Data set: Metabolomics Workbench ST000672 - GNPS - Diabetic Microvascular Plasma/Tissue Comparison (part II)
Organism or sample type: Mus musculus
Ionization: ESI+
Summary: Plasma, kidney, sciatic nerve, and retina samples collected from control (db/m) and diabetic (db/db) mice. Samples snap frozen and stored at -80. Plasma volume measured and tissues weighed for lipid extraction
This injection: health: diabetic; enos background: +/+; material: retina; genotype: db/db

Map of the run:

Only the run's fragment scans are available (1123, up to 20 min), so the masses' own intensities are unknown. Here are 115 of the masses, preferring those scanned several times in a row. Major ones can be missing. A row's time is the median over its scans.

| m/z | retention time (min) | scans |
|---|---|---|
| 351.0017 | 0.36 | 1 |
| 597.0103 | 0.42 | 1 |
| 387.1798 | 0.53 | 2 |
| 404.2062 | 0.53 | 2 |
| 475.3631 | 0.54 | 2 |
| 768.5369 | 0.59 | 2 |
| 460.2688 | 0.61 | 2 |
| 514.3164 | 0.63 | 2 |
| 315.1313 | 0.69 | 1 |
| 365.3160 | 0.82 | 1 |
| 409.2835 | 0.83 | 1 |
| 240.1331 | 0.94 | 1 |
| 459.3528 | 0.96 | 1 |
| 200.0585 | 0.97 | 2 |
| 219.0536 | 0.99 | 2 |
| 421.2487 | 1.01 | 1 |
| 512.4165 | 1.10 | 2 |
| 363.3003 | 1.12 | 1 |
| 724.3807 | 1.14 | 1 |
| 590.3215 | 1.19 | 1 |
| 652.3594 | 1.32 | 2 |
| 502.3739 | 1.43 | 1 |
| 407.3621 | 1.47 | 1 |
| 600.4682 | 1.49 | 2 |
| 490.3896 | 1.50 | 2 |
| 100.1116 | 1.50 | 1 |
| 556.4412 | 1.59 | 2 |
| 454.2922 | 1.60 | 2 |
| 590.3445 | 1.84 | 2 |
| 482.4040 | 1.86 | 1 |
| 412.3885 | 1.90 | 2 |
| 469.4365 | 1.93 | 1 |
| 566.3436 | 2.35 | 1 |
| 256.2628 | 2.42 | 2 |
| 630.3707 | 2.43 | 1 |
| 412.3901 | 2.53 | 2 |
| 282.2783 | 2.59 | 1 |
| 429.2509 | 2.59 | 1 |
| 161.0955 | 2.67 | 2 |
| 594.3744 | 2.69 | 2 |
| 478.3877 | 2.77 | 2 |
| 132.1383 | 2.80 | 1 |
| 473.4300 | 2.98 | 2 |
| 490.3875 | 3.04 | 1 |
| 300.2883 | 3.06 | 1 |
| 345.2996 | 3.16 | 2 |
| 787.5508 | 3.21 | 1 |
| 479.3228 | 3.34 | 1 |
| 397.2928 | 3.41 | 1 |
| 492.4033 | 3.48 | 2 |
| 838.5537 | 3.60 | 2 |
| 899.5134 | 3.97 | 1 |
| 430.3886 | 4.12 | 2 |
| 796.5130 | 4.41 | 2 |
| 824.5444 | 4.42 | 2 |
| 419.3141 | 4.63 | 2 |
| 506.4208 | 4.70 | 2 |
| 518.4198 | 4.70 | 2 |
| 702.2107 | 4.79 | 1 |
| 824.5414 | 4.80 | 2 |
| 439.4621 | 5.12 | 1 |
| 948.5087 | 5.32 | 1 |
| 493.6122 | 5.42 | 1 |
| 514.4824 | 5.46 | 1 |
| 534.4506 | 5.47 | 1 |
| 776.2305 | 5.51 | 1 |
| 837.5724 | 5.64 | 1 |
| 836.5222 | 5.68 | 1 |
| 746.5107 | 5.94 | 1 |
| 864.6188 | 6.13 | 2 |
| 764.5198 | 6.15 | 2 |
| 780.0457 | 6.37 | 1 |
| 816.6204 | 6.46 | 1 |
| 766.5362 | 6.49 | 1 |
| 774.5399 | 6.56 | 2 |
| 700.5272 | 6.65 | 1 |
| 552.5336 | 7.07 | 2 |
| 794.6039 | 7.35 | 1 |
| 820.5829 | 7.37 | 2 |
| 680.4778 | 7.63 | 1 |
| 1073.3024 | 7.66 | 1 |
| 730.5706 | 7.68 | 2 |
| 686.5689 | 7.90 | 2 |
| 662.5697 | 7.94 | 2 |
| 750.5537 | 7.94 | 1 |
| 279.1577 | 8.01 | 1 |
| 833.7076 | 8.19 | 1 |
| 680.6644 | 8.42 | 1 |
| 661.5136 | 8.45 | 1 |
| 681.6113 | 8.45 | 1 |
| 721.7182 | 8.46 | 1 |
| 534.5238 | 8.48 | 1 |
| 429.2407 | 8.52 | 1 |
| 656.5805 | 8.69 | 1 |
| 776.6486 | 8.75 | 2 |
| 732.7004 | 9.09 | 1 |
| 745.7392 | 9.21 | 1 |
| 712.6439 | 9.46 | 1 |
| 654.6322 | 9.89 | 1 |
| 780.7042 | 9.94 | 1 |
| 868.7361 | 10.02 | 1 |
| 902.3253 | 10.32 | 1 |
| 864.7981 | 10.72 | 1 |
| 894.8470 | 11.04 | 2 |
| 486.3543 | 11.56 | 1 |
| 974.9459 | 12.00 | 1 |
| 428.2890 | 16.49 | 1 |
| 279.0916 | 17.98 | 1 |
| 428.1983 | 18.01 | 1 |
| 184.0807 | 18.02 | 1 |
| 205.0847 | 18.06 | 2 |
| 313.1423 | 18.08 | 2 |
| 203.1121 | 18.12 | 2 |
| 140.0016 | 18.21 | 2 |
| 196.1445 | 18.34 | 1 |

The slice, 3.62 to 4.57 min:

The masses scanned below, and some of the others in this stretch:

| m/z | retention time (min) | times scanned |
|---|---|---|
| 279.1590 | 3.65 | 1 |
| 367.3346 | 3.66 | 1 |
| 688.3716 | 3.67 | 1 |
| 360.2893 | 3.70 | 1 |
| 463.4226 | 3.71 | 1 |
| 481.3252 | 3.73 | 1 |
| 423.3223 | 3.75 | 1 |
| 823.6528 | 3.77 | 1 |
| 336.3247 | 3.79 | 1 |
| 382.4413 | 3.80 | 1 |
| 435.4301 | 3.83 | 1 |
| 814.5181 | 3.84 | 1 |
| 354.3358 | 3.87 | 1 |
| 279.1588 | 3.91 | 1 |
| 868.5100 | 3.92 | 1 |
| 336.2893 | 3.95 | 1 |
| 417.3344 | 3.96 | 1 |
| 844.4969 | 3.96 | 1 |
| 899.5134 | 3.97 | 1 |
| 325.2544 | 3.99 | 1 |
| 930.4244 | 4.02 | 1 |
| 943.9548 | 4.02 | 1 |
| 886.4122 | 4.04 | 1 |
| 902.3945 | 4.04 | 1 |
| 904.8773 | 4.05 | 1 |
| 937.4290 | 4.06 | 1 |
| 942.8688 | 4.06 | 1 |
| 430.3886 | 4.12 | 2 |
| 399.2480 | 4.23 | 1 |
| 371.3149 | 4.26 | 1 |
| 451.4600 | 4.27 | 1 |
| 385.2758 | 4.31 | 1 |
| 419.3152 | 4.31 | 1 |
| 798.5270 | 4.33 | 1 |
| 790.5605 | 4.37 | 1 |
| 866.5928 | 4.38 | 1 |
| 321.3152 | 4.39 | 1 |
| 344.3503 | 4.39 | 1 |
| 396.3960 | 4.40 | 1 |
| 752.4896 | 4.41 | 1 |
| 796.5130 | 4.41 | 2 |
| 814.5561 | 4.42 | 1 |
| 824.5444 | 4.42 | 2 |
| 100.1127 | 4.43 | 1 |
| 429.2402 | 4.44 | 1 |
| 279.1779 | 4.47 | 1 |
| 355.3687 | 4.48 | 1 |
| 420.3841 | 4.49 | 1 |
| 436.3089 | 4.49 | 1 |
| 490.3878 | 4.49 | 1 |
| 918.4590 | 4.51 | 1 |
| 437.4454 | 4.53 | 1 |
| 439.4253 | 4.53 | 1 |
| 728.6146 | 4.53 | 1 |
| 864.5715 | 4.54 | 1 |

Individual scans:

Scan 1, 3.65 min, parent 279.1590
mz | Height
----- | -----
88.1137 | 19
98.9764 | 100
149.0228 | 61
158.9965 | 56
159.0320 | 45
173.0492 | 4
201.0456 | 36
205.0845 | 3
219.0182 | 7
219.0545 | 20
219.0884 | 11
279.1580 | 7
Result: Likely calcium adduct ion: CaC10H27N2O4+.

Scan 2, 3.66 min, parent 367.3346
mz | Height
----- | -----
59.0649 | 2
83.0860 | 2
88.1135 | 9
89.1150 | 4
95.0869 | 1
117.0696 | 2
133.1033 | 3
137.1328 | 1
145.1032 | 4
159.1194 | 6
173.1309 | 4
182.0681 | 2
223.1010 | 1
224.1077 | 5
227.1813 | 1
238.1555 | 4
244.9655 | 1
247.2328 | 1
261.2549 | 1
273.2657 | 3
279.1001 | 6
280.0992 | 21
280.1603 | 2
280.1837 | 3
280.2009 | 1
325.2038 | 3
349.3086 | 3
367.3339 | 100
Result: Ion formula C27H43+; adduct and structure open. A better scan would help confirm this.

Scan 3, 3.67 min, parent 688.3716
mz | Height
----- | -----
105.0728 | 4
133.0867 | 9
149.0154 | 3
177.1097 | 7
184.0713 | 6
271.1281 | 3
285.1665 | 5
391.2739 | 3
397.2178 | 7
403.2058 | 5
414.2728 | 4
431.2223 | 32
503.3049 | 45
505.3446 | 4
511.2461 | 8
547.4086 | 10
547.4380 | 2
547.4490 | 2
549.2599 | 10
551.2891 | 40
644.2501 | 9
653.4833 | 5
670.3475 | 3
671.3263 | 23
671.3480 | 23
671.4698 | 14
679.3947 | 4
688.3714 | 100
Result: Mass differences fit NH3 to 671.3480. Fragments with one fitting formula: 133.0867 C6H13O3+. Often a marker: 133.0867 (polyethylene glycol unit); isomers are possible.

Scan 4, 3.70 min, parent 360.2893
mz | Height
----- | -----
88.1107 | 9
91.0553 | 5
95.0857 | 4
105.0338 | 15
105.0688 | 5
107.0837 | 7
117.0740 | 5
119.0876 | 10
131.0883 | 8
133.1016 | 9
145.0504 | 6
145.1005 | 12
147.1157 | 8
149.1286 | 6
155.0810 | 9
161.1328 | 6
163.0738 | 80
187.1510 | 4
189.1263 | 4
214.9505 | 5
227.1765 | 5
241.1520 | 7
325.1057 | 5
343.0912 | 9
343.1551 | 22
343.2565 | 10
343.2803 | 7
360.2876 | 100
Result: Tentative composition C23H38NO2+. A better scan would help confirm this.

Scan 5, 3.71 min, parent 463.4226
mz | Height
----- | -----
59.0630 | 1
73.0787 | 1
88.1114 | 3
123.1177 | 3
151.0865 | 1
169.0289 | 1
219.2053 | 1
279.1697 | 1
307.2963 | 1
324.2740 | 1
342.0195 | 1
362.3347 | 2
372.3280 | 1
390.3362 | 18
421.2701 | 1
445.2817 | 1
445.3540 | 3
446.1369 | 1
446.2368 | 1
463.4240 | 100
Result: Fragments with one fitting formula: 123.1177 C9H15+, 88.1114 C5H14N+. Formula candidates: C29H55N2O2+ 0.16.

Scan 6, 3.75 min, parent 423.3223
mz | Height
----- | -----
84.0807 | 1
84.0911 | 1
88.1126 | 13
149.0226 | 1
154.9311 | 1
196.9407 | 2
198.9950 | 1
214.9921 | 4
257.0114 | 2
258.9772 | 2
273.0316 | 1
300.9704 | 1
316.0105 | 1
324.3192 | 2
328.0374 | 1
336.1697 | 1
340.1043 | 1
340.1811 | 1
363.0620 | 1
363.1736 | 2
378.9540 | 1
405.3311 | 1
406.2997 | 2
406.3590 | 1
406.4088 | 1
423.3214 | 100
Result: Fragments with one fitting formula: 88.1126 C5H14N+, 84.0807 C5H10N+.

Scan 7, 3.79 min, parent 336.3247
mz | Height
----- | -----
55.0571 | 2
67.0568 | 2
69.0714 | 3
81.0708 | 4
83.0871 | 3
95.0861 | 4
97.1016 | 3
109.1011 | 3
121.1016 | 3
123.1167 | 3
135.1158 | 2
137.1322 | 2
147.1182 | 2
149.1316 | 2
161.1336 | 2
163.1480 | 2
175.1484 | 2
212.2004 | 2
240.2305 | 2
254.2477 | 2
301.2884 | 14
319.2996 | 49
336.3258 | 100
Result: Ion formula C22H42NO+; adduct and structure open.
Peak assignments:
- 336.3258 C22H42NO+ precursor
- 319.2996 C22H39O+
- 301.2884 C22H37+
- 161.1336 C12H17+
- 135.1158 C10H15+
- 123.1167 C9H15+
- 121.1016 C9H13+
- 109.1011 C8H13+
- 97.1016 C7H13+
- 95.0861 C7H11+
- 81.0708 C6H9+

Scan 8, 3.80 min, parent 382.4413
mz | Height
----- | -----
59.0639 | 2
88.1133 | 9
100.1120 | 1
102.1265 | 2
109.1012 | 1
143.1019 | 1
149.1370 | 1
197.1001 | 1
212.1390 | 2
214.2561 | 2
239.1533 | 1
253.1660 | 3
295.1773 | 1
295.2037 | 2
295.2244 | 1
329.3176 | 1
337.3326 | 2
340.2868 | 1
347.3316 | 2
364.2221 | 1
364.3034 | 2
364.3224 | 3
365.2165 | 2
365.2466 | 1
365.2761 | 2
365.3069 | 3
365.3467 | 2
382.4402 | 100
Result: Fragments with one fitting formula: 109.1012 C8H13+, 102.1265 C6H16N+, 100.1120 C6H14N+.

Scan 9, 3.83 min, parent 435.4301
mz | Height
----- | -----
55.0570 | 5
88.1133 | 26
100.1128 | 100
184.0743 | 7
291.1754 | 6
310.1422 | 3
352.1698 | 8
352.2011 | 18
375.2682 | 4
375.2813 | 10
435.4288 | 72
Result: Tentative composition C28H55N2O+. A better scan would help confirm this.
Peak assignments:
- 435.4288 C28H55N2O+ precursor
- 100.1128 C6H14N+

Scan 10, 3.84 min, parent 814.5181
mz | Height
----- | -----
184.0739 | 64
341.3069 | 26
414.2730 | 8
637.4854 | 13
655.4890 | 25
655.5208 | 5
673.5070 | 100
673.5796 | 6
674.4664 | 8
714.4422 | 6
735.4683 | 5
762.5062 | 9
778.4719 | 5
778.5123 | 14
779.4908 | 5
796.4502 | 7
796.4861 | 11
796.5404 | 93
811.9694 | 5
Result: Tentative composition C43H77NO11P+.
Peak assignments:
- 796.4861 C43H73O11P+•
- 779.4908 C43H72O10P+
- 673.5070 C41H69O7+
- 655.5208 C42H72O3P+
- 184.0739 C5H15NO4P+

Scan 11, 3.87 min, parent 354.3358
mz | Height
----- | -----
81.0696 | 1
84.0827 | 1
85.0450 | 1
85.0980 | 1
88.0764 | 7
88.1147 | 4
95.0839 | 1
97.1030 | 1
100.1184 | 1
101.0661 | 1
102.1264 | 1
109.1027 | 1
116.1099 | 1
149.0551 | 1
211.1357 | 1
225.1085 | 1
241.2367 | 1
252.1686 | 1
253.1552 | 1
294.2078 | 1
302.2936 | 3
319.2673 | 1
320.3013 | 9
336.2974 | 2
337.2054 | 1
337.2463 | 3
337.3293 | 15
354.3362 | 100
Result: Tentative composition C22H44NO2+.

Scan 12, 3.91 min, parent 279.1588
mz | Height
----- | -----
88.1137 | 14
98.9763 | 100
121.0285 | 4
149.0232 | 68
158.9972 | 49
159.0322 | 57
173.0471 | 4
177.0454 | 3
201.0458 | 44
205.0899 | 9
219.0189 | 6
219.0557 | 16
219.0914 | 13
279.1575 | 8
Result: Likely calcium adduct ion: CaC10H27N2O4+.

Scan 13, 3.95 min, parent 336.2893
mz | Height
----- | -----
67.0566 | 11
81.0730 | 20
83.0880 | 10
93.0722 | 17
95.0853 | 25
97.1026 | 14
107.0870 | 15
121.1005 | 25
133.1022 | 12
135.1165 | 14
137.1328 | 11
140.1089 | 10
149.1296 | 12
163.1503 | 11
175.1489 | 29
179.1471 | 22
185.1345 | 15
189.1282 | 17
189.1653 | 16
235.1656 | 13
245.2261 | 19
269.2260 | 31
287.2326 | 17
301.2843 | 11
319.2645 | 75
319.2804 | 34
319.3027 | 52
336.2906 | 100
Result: Ion formula C21H38NO2+; adduct and structure open. A better scan would help confirm this.

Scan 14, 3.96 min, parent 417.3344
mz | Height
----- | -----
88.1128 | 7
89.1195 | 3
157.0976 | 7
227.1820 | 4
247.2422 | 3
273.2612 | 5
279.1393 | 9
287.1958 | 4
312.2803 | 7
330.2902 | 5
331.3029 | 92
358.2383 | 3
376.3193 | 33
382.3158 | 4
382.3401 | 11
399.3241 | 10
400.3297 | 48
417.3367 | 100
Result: Tentative composition C27H45O3+. This spectrum alone may not be enough to confirm it.

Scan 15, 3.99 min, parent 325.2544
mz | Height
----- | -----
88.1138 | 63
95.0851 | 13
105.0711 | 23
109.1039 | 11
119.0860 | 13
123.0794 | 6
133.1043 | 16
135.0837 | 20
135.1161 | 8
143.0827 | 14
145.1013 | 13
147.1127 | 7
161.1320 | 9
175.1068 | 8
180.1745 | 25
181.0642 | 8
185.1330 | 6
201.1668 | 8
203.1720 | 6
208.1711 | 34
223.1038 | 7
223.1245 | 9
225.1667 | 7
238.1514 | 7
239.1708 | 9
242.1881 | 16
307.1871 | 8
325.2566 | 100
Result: Fragments with one fitting formula: 161.1320 C12H17+, 145.1013 C11H13+, 119.0860 C9H11+, 95.0851 C7H11+.

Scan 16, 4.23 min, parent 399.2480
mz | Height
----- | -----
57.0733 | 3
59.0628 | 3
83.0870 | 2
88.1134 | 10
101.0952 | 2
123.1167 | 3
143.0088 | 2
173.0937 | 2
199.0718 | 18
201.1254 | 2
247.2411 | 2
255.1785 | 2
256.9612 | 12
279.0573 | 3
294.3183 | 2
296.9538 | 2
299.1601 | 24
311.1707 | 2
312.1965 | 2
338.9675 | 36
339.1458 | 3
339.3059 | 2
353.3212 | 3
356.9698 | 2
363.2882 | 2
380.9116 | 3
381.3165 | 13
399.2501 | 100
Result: Tentative composition C18H40O7P+. This spectrum alone may not be enough to confirm it.

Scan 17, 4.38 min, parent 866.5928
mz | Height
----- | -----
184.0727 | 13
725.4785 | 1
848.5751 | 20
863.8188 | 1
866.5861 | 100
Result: Probably PC 40:6;O2, C48H84NO10P, as [M+H]+.
Peak assignments:
- 866.5861 C48H85NO10P+ precursor
- 848.5751 C48H83NO9P+
- 725.4785 C40H70O9P+
- 184.0727 C5H15NO4P+

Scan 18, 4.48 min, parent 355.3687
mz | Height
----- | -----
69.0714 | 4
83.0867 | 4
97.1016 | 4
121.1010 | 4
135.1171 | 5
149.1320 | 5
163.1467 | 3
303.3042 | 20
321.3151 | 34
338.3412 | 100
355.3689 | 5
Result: Tentative composition C22H47N2O+.
Peak assignments:
- 355.3689 C22H47N2O+ precursor
- 338.3412 C22H44NO+
- 149.1320 C11H17+
- 135.1171 C10H15+
- 97.1016 C7H13+
- 83.0867 C6H11+

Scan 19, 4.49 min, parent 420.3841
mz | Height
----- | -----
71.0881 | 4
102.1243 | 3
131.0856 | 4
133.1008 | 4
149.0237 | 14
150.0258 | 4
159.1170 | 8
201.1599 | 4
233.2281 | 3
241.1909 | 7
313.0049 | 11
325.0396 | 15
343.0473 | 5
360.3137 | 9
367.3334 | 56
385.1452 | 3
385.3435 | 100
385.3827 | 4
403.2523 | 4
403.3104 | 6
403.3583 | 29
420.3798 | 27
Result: Mass differences fit NH3 to 403.3583. Formula candidates: C27H50NO2+ 0.86. Under C27H50NO2+: assigned product ions: 403.3583 C27H47O2+, 385.3435 C27H45O+, 367.3334 C27H43+, 159.1170 C12H15+, 133.1008 C10H13+, 131.0856 C10H11+.

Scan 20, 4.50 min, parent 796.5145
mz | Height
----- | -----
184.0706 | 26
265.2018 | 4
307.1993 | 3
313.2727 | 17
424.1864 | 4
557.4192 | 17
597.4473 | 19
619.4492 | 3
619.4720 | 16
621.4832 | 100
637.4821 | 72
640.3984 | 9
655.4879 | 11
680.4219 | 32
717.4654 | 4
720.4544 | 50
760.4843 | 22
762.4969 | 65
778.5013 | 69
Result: Tentative composition C43H75NO10P+.
Peak assignments:
- 778.5013 C43H73NO9P+
- 720.4544 C40H67NO8P+
- 717.4654 C38H70O10P+
- 680.4219 C41H61O6P+•
- 640.3984 C34H59NO8P+
- 313.2727 C19H37O3+

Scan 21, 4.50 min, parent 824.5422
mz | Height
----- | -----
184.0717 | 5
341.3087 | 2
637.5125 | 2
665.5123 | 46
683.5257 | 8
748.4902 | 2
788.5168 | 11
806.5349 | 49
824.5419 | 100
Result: Mass differences fit H2O to 806.5349, C2H8NO4P to 683.5257.

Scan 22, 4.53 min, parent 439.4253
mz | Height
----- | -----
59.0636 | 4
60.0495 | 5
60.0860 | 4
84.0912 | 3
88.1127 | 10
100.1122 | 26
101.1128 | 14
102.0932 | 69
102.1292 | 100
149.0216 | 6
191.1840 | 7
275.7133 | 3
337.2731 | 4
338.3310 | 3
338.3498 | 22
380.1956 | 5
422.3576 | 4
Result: Fragments with one fitting formula: 100.1122 C6H14N+, 88.1127 C5H14N+.

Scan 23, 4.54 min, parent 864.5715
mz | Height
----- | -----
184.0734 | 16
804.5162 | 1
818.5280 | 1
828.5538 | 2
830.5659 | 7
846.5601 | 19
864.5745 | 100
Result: Probably PC 40:7;O2, C48H82NO10P, as [M+H]+.
Peak assignments:
- 864.5745 C48H83NO10P+ precursor
- 846.5601 C48H81NO9P+
- 828.5538 C48H79NO8P+
- 818.5280 C46H77NO9P+
- 184.0734 C5H15NO4P+

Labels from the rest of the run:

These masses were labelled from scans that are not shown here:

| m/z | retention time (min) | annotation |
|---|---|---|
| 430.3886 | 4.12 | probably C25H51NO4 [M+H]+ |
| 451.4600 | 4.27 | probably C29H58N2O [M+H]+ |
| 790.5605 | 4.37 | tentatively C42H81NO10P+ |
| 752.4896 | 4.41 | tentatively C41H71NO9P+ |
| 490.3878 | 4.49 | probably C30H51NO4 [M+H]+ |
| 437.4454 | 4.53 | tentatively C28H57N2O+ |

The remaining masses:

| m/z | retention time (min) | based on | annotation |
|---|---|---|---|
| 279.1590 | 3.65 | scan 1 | probably a calcium adduct ion |
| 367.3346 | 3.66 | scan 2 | probably C27H43+ |
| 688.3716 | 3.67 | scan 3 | not assigned |
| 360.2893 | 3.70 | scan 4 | tentatively C23H38NO2+ |
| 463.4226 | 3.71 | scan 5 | not assigned |
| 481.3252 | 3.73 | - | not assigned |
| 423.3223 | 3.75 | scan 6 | not assigned |
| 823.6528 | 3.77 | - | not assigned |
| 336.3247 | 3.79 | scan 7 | C22H42NO+ |
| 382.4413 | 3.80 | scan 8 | not assigned |
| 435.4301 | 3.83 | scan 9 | tentatively C28H55N2O+ |
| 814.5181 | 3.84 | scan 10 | tentatively C43H77NO11P+ |
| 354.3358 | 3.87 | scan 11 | tentatively C22H44NO2+ |
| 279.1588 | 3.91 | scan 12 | probably a calcium adduct ion |
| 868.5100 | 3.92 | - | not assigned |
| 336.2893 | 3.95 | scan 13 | probably C21H38NO2+ |
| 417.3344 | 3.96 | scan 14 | tentatively C27H45O3+ |
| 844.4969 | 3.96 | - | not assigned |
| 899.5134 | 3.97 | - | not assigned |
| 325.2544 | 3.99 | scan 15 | not assigned |
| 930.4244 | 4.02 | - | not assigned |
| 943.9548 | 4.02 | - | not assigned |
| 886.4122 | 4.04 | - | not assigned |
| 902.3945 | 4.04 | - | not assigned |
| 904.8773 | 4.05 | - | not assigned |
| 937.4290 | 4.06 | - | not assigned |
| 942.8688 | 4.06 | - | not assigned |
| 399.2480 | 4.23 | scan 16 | tentatively C18H40O7P+ |
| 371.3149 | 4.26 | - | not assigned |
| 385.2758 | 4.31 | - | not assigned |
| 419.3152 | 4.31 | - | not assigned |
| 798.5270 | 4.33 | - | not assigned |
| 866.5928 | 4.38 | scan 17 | likely PC 40:6;O2, C48H84NO10P [M+H]+ |
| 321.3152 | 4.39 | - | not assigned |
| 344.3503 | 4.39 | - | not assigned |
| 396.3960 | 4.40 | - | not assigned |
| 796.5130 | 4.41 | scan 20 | tentatively C43H75NO10P+ |
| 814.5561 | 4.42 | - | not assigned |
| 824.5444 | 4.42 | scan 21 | not assigned |
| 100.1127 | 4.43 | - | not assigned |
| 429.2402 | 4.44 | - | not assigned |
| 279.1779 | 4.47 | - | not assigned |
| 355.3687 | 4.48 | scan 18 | tentatively C22H47N2O+ |
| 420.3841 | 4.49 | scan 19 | not assigned |
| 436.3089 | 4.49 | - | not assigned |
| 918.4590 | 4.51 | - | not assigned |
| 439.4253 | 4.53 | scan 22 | not assigned |
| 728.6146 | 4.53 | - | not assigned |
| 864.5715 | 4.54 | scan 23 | likely PC 40:7;O2, C48H82NO10P [M+H]+ |